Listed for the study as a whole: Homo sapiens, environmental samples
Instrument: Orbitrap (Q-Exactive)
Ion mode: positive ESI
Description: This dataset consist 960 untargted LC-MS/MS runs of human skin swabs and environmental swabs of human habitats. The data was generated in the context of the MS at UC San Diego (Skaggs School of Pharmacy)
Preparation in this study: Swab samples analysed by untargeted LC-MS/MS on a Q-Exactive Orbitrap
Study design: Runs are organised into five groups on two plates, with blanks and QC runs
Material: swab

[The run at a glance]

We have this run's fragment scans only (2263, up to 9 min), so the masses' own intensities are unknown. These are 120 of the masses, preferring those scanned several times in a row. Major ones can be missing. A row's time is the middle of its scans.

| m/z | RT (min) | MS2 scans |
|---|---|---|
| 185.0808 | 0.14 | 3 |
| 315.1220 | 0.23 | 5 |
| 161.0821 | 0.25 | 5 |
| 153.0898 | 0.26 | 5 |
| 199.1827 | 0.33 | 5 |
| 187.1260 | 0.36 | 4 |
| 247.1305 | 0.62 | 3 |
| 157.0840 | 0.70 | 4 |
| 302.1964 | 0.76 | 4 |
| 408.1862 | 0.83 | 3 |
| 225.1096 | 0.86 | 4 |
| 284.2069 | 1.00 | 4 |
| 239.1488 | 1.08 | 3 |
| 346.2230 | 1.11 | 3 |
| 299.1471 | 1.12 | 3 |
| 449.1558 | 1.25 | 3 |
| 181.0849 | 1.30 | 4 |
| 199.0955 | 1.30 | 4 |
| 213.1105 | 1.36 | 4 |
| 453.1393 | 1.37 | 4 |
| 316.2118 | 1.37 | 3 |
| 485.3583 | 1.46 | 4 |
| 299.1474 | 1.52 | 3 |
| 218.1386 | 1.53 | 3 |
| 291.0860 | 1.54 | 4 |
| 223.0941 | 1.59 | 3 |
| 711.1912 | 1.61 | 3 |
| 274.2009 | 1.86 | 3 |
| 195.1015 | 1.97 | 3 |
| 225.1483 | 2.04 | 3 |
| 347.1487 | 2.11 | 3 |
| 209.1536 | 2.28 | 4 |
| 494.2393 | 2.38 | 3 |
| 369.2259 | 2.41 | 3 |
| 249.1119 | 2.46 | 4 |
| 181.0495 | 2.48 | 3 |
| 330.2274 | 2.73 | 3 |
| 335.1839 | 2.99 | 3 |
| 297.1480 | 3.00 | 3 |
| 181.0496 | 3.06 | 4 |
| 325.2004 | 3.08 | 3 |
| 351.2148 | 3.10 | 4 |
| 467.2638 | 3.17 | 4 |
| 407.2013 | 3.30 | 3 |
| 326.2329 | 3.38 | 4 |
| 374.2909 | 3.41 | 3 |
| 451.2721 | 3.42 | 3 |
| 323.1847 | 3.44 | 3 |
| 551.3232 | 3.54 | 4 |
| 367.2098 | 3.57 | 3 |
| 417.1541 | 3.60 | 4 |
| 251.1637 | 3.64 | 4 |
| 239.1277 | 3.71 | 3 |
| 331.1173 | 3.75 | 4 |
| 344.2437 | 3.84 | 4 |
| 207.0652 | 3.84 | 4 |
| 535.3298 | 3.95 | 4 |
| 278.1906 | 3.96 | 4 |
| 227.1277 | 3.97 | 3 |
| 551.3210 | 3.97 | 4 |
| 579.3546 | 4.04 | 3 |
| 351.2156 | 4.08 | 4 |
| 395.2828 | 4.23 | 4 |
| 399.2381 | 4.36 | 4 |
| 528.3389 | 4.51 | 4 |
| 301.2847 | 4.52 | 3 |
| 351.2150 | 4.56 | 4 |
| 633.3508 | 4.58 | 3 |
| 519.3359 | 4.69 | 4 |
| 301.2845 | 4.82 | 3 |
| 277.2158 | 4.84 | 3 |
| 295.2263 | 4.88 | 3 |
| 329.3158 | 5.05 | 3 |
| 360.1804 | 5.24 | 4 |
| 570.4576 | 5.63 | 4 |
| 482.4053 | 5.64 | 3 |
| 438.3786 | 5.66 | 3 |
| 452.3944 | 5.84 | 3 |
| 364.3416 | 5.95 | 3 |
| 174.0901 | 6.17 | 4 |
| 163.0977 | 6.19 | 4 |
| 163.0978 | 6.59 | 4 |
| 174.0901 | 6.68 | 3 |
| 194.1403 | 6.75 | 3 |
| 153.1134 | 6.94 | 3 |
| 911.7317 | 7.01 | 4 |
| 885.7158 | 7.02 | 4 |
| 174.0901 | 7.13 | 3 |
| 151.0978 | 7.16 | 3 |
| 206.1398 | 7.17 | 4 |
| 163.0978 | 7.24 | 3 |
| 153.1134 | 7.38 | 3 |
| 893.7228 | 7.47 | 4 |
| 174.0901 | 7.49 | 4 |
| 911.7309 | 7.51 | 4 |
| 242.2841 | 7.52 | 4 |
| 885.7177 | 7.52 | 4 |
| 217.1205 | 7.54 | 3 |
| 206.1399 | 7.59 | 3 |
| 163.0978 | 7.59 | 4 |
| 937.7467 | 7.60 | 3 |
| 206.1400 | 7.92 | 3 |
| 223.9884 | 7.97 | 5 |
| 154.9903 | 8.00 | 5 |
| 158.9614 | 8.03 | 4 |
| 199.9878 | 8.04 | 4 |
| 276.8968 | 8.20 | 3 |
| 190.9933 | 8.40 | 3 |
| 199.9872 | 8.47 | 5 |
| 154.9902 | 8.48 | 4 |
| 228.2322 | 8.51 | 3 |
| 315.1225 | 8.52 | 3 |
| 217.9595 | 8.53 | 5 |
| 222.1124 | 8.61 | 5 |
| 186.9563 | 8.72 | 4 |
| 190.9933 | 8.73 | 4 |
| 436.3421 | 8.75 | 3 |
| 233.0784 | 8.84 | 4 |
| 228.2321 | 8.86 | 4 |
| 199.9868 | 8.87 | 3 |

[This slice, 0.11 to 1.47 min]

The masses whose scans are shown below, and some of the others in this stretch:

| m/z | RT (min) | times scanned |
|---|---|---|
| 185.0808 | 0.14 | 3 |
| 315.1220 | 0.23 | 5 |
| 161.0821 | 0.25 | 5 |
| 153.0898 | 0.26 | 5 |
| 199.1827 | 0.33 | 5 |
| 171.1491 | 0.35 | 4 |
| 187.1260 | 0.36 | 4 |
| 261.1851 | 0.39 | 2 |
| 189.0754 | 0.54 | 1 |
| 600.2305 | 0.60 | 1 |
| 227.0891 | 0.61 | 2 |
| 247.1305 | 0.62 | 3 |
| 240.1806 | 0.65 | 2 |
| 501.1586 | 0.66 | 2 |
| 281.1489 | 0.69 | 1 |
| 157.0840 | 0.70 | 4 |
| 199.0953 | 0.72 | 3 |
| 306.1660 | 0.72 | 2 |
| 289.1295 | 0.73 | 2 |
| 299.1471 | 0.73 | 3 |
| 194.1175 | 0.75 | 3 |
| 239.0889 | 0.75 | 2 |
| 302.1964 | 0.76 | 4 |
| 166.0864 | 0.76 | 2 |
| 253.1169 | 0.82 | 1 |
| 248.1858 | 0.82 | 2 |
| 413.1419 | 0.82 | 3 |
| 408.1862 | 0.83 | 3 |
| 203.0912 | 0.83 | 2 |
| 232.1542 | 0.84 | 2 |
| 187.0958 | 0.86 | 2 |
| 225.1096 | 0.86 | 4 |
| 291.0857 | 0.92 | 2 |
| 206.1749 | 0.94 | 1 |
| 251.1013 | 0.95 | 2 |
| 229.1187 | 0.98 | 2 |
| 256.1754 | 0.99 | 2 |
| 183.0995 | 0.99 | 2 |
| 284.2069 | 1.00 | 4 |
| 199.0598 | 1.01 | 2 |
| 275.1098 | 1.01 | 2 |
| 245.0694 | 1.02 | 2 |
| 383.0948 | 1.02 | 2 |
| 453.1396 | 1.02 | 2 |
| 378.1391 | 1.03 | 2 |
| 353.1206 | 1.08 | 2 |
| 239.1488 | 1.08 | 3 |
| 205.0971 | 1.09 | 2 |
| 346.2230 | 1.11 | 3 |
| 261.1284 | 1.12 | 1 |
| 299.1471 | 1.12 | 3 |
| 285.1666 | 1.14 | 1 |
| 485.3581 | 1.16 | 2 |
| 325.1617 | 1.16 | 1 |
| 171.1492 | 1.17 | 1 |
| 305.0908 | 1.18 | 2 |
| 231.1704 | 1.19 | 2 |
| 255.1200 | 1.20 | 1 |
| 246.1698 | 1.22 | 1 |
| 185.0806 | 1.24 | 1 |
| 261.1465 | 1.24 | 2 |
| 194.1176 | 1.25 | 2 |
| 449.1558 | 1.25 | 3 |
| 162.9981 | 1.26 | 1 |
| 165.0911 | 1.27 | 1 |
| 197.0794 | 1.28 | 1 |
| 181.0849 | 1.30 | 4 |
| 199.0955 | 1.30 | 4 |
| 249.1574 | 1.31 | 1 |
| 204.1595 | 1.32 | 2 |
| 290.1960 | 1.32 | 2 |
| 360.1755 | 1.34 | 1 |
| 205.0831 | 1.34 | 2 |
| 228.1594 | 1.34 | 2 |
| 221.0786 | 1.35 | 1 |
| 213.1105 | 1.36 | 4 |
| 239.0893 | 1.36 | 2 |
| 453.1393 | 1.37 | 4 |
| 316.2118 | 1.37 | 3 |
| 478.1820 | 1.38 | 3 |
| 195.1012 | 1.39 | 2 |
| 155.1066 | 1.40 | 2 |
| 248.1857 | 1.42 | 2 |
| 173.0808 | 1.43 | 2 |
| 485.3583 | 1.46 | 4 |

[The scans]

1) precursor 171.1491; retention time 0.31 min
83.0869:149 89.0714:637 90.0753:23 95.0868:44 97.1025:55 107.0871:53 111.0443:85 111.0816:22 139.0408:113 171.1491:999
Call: C9H19N2O+; most likely C9H18N2O as [M+H]+. No structure assigned.
Peaks: 89.0714: C3H9N2O+ (loss of C6H10); 171.1491: C9H19N2O+ (precursor)
Chance of each structure for C9H18N2O [M+H]+: 3-Cyclohexyl-1,1-dimethylurea, CN(C)C(=O)NC1CCCCC1 (0.25); 1-Cyclohexyl-3-ethylurea, CCNC(=O)NC1CCCCC1 (0.05); something else (0.70)

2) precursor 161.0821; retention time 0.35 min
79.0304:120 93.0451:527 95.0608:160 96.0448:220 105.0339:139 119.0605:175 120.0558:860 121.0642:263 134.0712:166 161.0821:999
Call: Ion formula C8H9N4+; adduct and structure open.
Peaks: 93.0451: C5H5N2+ (loss of C3H4N2); 95.0608: C5H7N2+ (loss of C3H2N2); 119.0605: C7H7N2+ (loss of CH2N2); 120.0558: C6H6N3+ (loss of C2H3N); 121.0642: C6H7N3+•; 134.0712: C7H8N3+ (loss of HCN); 161.0821: C8H9N4+ (precursor)

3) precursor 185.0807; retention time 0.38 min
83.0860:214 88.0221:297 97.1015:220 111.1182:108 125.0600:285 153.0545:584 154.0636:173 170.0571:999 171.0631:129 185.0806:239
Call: C9H13O4+; most likely C9H12O4 as [M+H]+. No structure assigned. Class: Phenols.
Peaks: 83.0860: C6H11+; 97.1015: C7H13+ (loss of C2O4); 125.0600: C7H9O2+ (loss of C2H4O2); 153.0545: C8H9O3+ (loss of CH4O); 170.0571: C8H10O4+•; 185.0806: C9H13O4+ (precursor)

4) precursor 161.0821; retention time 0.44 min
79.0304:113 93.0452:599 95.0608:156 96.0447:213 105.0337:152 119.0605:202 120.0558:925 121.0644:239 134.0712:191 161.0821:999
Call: Ion formula C8H9N4+; adduct and structure open.
Peaks: 93.0452: C5H5N2+ (loss of C3H4N2); 95.0608: C5H7N2+ (loss of C3H2N2); 119.0605: C7H7N2+ (loss of CH2N2); 120.0558: C6H6N3+ (loss of C2H3N); 121.0644: C6H7N3+•; 134.0712: C7H8N3+ (loss of HCN); 161.0821: C8H9N4+ (precursor)

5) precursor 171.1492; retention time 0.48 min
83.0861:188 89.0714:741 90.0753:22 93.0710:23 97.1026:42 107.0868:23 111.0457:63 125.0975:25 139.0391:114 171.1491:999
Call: C9H19N2O+; most likely C9H18N2O as [M+H]+. No structure assigned.
Peaks: 83.0861: C6H11+ (loss of C3H8N2O); 89.0714: C3H9N2O+ (loss of C6H10); 171.1491: C9H19N2O+ (precursor)
Chance of each structure for C9H18N2O [M+H]+: 3-Cyclohexyl-1,1-dimethylurea, CN(C)C(=O)NC1CCCCC1 (0.25); 1-Cyclohexyl-3-ethylurea, CCNC(=O)NC1CCCCC1 (0.05); something else (0.70)

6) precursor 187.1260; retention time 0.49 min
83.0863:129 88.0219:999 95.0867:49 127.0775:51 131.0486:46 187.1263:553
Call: C9H19N2S+; most likely C9H18N2S as [M+H]+. No structure assigned.
Peaks: 83.0863: C6H11+; 88.0219: C3H6NS+ (loss of C6H13N); 187.1263: C9H19N2S+ (precursor)

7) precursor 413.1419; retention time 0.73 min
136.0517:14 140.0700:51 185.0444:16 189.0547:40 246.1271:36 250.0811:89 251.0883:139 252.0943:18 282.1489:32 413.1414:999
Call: C17H26NaO10+; most likely C17H26O10 as [M+Na]+. No structure assigned.
Peaks: 185.0444: C8H9O5+; 189.0547: C11H9O3+; 250.0811: C11H15NaO5+•; 251.0883: C11H16NaO5+; 413.1414: C17H26NaO10+ (precursor)
Chance of each structure for C17H26O10 [M+Na]+: COc1cc(CC(O)CO)cc(OC)c1OC1OC(CO)C(O)C(O)C1O (0.48); something else (0.52)

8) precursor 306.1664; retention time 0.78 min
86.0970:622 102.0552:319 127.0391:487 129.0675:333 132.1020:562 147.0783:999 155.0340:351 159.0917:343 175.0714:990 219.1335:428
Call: C12H24N3O6+; most likely C12H23N3O6 as [M+H]+. No structure assigned. Class: Polypeptides.
Peaks: 86.0970: C5H12N+; 102.0552: C4H8NO2+; 127.0391: C6H7O3+; 132.1020: C6H14NO2+; 147.0783: C8H9N3+•; 155.0340: C7H7O4+; 159.0917: C10H11N2+; 175.0714: C6H11N2O4+; 219.1335: C9H19N2O4+ (loss of C3H5NO2)
Chance of each structure for C12H23N3O6 [M+H]+: Ser-Ser-Leu, CC(C)CC(NC(=O)C(CO)NC(=O)C(N)CO)C(=O)O (0.14); Ser-Ser-Ile, CCC(C)C(NC(=O)C(CO)NC(=O)C(N)CO)C(=O)O (0.07); something else (0.79)

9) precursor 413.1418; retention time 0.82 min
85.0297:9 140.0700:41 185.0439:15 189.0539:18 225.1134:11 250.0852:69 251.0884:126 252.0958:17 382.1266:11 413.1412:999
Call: C17H26NaO10+; most likely C17H26O10 as [M+Na]+. No structure assigned.
Peaks: 185.0439: C8H9O5+; 189.0539: C11H9O3+; 251.0884: C11H16NaO5+; 413.1412: C17H26NaO10+ (precursor)
Chance of each structure for C17H26O10 [M+Na]+: COc1cc(CC(O)CO)cc(OC)c1OC1OC(CO)C(O)C(O)C1O (0.48); something else (0.52)

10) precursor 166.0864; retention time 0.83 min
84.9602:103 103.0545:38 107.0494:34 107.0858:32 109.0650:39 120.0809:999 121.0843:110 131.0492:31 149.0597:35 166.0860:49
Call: [M+H]+ of C9H11NO2. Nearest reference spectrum Phenylalanine, C(=O)(O)C(N)Cc1ccccc1; the fit is partial, so an isomer is as likely.
Peaks: 103.0545: C8H7+ (loss of CH5NO2); 107.0494: C7H7O+ (loss of C2H5NO); 120.0809: C8H10N+ (loss of CH2O2); 131.0492: C9H7O+ (loss of H2O + NH3); 149.0597: C9H9O2+ (loss of NH3); 166.0860: C9H12NO2+ (precursor)

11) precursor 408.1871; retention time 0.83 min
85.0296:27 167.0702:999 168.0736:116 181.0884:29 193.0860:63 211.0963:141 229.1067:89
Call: Comes out with scan 7, and the two masses fit one molecule, C17H26O10, as [M+Na]+ there and [M+NH4]+ here. Tentatively COc1cc(CC(O)CO)cc(OC)c1OC1OC(CO)C(O)C(O)C1O or a related isomer (C17H26O10, [M+NH4]+).
Peaks: 167.0702: C9H11O3+; 193.0860: C11H13O3+; 211.0963: C11H15O4+; 229.1067: C11H17O5+

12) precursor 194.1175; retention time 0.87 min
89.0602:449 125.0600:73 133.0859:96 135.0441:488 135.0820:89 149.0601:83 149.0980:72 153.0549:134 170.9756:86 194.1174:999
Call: Ion formula C11H16NO2+; adduct and structure open.
Peaks: 125.0600: C7H9O2+ (loss of C4H7N); 135.0441: C8H7O2+ (loss of C3H9N); 149.0601: C9H9O2+ (loss of C2H7N); 194.1174: C11H16NO2+ (precursor)

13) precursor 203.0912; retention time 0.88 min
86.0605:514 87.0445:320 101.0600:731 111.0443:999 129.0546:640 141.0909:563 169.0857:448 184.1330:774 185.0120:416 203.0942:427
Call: Ion formula C9H15O5+; adduct and structure open.
Peaks: 87.0445: C4H7O2+; 101.0600: C5H9O2+; 111.0443: C6H7O2+ (loss of C3H8O3); 129.0546: C6H9O3+ (loss of C3H6O2); 141.0909: C8H13O2+ (loss of CH2O3)

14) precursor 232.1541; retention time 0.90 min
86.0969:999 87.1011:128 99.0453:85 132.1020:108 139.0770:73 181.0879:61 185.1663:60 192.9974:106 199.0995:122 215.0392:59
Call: Ion formula C11H22NO4+; adduct and structure open. Class: Carboxylic acids and derivatives.
Peaks: 86.0969: C5H12N+; 132.1020: C6H14NO2+

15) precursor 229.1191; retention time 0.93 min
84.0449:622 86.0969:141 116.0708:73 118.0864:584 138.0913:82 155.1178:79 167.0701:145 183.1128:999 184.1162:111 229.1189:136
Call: C10H16N2O4, [M+H]+: Pyroglutamylvaline or an isomer (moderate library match). C(C)(C)C(NC(=O)C1CCC(=O)N1)C(=O)O. Compound class: Carboxylic acids and derivatives.
Peaks: 84.0449: C4H6NO+; 86.0969: C5H12N+; 116.0708: C5H10NO2+; 118.0864: C5H12NO2+; 138.0913: C8H12NO+ (loss of C2H5NO3); 155.1178: C8H15N2O+ (loss of C2H2O3); 183.1128: C9H15N2O2+ (loss of CH2O2); 229.1189: C10H17N2O4+ (precursor)

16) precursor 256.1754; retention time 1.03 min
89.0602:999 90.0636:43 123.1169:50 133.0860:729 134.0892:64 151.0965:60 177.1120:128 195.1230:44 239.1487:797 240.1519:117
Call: C10H22O6, seen as [M+NH4]+; assigned to pentaethylene glycol, OCCOCCOCCOCCOCCO. Class: Organooxygen compounds.
Peaks: 89.0602: C4H9O2+ (*CCOCCO); 123.1169: C9H15+; 133.0860: C6H13O3+ (*CCOCCOCCO); 151.0965: C6H15O4+ (*OCCOCCOCCO); 177.1120: C8H17O4+ (*CCOCCOCCOCCO); 195.1230: C8H19O5+ (*OCCOCCOCCOCCO); 239.1487: C10H23O6+ (loss of NH3)
Chance of each structure for C10H22O6 [M+NH4]+: pentaethylene glycol, OCCOCCOCCOCCOCCO (0.90); something else (0.10)

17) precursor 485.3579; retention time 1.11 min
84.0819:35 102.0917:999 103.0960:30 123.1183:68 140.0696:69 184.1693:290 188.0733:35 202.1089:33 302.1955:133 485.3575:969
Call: [M+H]+ of C26H48N2O6, probably CC1(C)CC(OC(=O)CCC(=O)OC2CC(C)(C)N(CCO)C(C)(C)C2)CC(C)(C)N1CCO.
Peaks: 102.0917: C5H12NO+; 184.1693: C11H22NO+ (*C1CC(C)(C)N(CCO)C(C)(C)C1); 302.1955: C15H28NO5+ (*OC(=O)CCC(=O)OC1CC(C)(C)N(CCO)C(C)(C)C1); 485.3575: C26H49N2O6+ (precursor)
Chance of each structure for C26H48N2O6 [M+H]+: CC1(C)CC(OC(=O)CCC(=O)OC2CC(C)(C)N(CCO)C(C)(C)C2)CC(C)(C)N1CCO (0.71); CCON1C(C)(C)CC(OC(=O)CCC(=O)OC2CC(C)(C)N(OCC)C(C)(C)C2)CC1(C)C (0.04); something else (0.25)

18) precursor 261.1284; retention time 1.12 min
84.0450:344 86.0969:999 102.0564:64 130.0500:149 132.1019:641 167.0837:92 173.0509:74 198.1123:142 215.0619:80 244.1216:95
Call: By mass alone: 132.1019 C6H14NO2+, 130.0500 C5H8NO3+, 86.0969 C5H12N+, 84.0450 C4H6NO+.

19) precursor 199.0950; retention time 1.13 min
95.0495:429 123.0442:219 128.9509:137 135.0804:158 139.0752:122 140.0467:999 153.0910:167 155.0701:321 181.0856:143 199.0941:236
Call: Losses from the precursor: H2O to 181.0856, C2H4O2 to 139.0752. By mass alone: 123.0442 C7H7O2+, 95.0495 C6H7O+.

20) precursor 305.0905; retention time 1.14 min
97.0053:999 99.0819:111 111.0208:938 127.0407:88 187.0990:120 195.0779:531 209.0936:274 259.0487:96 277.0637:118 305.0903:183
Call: Ion formula probably C9H23O7P2+.
Peaks: 97.0053: CH6O3P+; 111.0208: C2H8O3P+; 195.0779: C7H16O4P+; 209.0936: C8H18O4P+ (loss of CH5O3P); 259.0487: C7H17O6P2+ (loss of C2H6O); 305.0903: C9H23O7P2+ (precursor)

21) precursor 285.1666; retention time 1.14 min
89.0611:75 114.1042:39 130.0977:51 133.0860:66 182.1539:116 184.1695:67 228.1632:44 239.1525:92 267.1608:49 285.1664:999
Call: By mass alone: 133.0860 C6H13O3+, 130.0977 C5H12N3O+.

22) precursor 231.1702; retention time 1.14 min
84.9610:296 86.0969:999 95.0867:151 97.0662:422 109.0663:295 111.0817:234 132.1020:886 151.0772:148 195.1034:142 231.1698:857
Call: C11H23N2O3+; most likely C11H22N2O3 as [M+H]+. No structure assigned.

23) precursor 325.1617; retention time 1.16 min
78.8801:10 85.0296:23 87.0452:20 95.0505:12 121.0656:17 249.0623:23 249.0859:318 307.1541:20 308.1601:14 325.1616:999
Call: Ion formula probably C15H26NaO6+. A better scan would help confirm this.

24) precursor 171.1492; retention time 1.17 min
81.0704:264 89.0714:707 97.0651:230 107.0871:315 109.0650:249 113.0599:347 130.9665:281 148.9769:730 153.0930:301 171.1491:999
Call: Ion formula probably C9H19N2O+. Some main peaks are unassigned, so the spectrum may be mixed.

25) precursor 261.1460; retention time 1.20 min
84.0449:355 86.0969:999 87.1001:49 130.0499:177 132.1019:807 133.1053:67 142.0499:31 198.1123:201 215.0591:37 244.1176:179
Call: Tentatively gamma-Glutamylleucine, CC(C)CC(NC(=O)CCC(N)C(=O)O)C(=O)O or a related isomer (C11H20N2O5, [M+H]+).
Peaks: 84.0449: C4H6NO+; 86.0969: C5H12N+; 130.0499: C5H8NO3+; 132.1019: C6H14NO2+; 198.1123: C10H16NO3+ (loss of CH5NO2); 244.1176: C11H18NO5+ (loss of NH3)
Chance of each structure for C11H20N2O5 [M+H]+: gamma-Glutamylleucine, CC(C)CC(NC(=O)CCC(N)C(=O)O)C(=O)O (0.38); gamma-Glu-Ile, CCC(C)C(NC(=O)CCC(N)C(=O)O)C(=O)O (0.11); 2-[[(4S)-4-amino-4-carboxybutanoyl]amino]hexanoic acid, CCCCC(NC(=O)CCC(N)C(=O)O)C(=O)O (0.03); something else (0.48)

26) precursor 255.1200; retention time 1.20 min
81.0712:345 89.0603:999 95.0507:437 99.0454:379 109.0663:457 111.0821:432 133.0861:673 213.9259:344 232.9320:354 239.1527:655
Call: By mass alone: 133.0861 C6H13O3+, 89.0603 C4H9O2+.

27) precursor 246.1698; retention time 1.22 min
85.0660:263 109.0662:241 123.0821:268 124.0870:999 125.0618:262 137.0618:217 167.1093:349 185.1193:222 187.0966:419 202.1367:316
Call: Ion formula probably C12H24NO4+.

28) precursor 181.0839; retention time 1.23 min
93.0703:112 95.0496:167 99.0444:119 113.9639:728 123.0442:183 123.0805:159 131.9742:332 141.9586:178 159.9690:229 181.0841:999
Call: Ion formula C8H14NaO3+; adduct and structure open. Another ion of the same compound would help confirm this.

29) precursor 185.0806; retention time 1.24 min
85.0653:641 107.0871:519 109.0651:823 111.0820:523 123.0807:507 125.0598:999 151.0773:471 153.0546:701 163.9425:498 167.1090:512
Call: Ion formula C9H13O4+; adduct and structure open. A better scan would help confirm this.

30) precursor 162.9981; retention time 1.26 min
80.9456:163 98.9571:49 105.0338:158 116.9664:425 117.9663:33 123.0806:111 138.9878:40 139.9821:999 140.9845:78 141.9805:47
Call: Reads as inorganic or metal-containing ion.

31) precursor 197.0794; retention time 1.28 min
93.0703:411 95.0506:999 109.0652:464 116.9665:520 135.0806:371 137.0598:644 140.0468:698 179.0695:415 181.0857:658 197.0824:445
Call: Ion formula probably C8H14NaO4+. A better scan would help confirm this.

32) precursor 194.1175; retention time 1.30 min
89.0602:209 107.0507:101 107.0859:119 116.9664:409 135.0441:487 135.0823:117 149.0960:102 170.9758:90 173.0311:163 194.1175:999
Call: Ion formula C11H16NO2+; adduct and structure open.

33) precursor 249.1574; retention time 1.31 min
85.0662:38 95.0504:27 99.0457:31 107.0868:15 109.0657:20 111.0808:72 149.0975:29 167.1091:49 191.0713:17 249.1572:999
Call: Ion formula C12H22N2NaO2+; adduct and structure open. A better scan would help confirm this.

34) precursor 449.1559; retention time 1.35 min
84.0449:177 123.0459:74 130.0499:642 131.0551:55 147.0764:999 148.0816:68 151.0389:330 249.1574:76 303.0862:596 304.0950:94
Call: C21H25N2O9+; most likely C21H24N2O9 as [M+H]+. No structure assigned.
Peaks: 84.0449: C4H6NO+; 130.0499: C5H8NO3+; 147.0764: C5H11N2O3+; 151.0389: C8H7O3+; 303.0862: C16H15O6+
Chance of each structure for C21H24N2O9 [M+H]+: NC(=O)CCC(NCc1c(O)cc(O)c2c1OC(c1ccc(O)c(O)c1)C(O)C2)C(=O)O (in silico) (0.15); something else (0.85)

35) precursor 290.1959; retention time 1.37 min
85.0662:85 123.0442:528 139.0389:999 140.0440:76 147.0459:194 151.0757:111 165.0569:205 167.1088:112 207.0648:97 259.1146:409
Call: Ion formula probably C14H28NO5+. The call may need more than this one scan.
Peaks: 123.0442: C7H7O2+; 139.0389: C7H7O3+; 151.0757: C9H11O2+

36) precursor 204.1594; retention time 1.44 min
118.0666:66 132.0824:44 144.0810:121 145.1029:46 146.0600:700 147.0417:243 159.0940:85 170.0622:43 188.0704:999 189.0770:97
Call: Ion formula probably C10H22NO3+. A better scan would help confirm this. Some main peaks are unassigned, so the spectrum may be mixed.

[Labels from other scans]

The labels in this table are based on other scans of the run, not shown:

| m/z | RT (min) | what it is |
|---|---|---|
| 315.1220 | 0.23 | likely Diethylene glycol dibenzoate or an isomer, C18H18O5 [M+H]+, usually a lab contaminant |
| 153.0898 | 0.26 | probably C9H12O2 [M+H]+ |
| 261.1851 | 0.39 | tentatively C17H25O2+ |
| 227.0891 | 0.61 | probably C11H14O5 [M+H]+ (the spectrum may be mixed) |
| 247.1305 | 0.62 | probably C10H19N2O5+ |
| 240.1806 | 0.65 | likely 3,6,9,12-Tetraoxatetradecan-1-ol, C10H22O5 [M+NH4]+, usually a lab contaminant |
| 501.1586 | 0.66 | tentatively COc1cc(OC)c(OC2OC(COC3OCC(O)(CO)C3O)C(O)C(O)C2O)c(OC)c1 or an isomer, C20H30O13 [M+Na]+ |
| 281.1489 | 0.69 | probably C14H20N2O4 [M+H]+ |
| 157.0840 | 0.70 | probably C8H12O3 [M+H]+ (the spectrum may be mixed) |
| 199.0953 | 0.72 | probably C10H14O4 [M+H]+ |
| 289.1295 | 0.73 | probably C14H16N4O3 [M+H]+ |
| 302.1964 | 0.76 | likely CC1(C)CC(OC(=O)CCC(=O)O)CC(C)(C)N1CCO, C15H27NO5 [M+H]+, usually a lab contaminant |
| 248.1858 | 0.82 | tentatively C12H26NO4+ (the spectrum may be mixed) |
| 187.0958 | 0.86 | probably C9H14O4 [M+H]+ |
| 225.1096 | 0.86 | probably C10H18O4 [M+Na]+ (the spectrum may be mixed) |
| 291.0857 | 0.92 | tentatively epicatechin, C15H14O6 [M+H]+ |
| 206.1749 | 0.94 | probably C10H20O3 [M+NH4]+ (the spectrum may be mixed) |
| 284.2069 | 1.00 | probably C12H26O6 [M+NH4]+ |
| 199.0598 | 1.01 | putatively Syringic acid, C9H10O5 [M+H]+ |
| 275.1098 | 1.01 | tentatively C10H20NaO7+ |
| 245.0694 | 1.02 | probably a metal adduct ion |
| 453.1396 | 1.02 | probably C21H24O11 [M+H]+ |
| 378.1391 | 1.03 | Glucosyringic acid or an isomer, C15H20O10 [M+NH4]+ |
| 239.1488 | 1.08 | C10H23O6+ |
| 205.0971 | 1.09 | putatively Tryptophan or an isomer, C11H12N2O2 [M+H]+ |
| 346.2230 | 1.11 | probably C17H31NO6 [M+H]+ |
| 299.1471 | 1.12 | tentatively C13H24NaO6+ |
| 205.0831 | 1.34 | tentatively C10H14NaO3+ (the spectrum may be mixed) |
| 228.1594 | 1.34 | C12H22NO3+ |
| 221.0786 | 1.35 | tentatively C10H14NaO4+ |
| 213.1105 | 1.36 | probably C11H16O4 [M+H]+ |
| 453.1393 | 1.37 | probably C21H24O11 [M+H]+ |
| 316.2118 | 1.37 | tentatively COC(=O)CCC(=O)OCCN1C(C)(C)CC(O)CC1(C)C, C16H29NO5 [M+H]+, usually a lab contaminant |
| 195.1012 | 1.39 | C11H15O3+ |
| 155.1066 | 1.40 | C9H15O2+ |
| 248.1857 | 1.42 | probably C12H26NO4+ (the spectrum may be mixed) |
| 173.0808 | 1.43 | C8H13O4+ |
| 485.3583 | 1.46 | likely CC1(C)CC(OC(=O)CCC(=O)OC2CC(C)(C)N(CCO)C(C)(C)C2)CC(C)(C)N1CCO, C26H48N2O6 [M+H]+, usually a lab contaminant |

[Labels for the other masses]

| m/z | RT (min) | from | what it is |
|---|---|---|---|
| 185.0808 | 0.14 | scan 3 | probably C9H12O4 [M+H]+ |
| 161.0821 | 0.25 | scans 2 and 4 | C8H9N4+ |
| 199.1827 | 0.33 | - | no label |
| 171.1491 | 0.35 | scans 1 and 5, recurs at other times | probably C9H18N2O [M+H]+ (perhaps background, or a peak's tail) |
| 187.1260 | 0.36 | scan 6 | probably C9H18N2S [M+H]+ |
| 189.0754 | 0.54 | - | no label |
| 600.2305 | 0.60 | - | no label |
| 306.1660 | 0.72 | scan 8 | probably C12H23N3O6 [M+H]+ |
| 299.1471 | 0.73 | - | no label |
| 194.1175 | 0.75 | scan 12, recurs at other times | C11H16NO2+ (perhaps background, or a peak's tail) |
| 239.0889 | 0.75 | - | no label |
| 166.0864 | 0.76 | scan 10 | tentatively Phenylalanine or an isomer, C9H11NO2 [M+H]+ |
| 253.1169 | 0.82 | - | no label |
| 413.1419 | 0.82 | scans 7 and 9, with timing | probably [M+Na]+ of the molecule that gives 408.1862 (tentatively COc1cc(CC(O)CO)cc(OC)c1OC1OC(CO)C(O)C(O)C1O or an isomer) |
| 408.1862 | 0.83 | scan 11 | tentatively COc1cc(CC(O)CO)cc(OC)c1OC1OC(CO)C(O)C(O)C1O or an isomer, C17H26O10 [M+NH4]+ |
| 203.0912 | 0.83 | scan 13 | C9H15O5+ |
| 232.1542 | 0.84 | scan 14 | C11H22NO4+ |
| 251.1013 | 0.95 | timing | probably [M+Na]+ of the molecule that gives 229.1187 (tentatively Pyroglutamylvaline or an isomer) |
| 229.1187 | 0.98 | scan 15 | tentatively Pyroglutamylvaline or an isomer, C10H16N2O4 [M+H]+ |
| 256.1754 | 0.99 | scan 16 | pentaethylene glycol, C10H22O6 [M+NH4]+, usually a lab contaminant |
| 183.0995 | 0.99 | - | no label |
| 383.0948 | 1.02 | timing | probably [M+Na]+ of the molecule that gives 378.1391 (Glucosyringic acid or an isomer) |
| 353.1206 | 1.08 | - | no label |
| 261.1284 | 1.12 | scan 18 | no label |
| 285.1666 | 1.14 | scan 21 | no label |
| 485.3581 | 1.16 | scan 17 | likely CC1(C)CC(OC(=O)CCC(=O)OC2CC(C)(C)N(CCO)C(C)(C)C2)CC(C)(C)N1CCO, C26H48N2O6 [M+H]+, usually a lab contaminant |
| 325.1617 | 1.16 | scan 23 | tentatively C15H26NaO6+ |
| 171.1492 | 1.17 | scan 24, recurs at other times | tentatively C9H19N2O+ (the spectrum may be mixed) (perhaps background, or a peak's tail) |
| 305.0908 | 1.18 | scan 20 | tentatively C9H23O7P2+ |
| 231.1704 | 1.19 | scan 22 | probably C11H22N2O3 [M+H]+ |
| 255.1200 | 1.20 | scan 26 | no label |
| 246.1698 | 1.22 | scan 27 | tentatively C12H24NO4+ |
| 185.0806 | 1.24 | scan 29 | probably C9H13O4+ |
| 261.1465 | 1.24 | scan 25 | tentatively gamma-Glutamylleucine or an isomer, C11H20N2O5 [M+H]+ |
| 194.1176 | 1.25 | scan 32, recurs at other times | probably C11H16NO2+ (perhaps background, or a peak's tail) |
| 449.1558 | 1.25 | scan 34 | probably C21H24N2O9 [M+H]+ |
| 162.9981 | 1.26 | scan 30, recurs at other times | probably an inorganic or metal-containing ion (perhaps background, or a peak's tail) |
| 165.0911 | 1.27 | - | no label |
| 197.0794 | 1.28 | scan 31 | tentatively C8H14NaO4+ |
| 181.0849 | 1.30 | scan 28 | probably C8H14NaO3+ |
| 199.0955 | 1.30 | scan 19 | no label |
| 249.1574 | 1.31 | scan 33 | probably C12H22N2NaO2+ |
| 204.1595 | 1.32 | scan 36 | tentatively C10H22NO3+ (the spectrum may be mixed) |
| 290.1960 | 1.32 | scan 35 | tentatively C14H28NO5+ |
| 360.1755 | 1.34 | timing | probably [M+2Na-H]+ of the molecule that gives 316.2118 (tentatively COC(=O)CCC(=O)OCCN1C(C)(C)CC(O)CC1(C)C), usually a lab contaminant |
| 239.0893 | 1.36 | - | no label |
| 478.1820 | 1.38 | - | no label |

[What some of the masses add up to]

- At 0.83 min, 2 masses probably come from one molecule, tentatively COc1cc(CC(O)CO)cc(OC)c1OC1OC(CO)C(O)C(O)C1O or an isomer (C17H26O10): 408.1862 [M+NH4]+ and 413.1419 [M+Na]+.
- At 0.98 min, 2 masses probably come from one molecule, tentatively Pyroglutamylvaline or an isomer (C10H16N2O4): 229.1187 [M+H]+ and 251.1013 [M+Na]+.
- At 1.03 min, 2 masses probably come from one molecule, Glucosyringic acid or an isomer (C15H20O10): 378.1391 [M+NH4]+ and 383.0948 [M+Na]+.
- At 1.37 min, 2 masses probably come from one molecule, tentatively COC(=O)CCC(=O)OCCN1C(C)(C)CC(O)CC1(C)C (C16H29NO5), usually a lab contaminant: 316.2118 [M+H]+ and 360.1755 [M+2Na-H]+.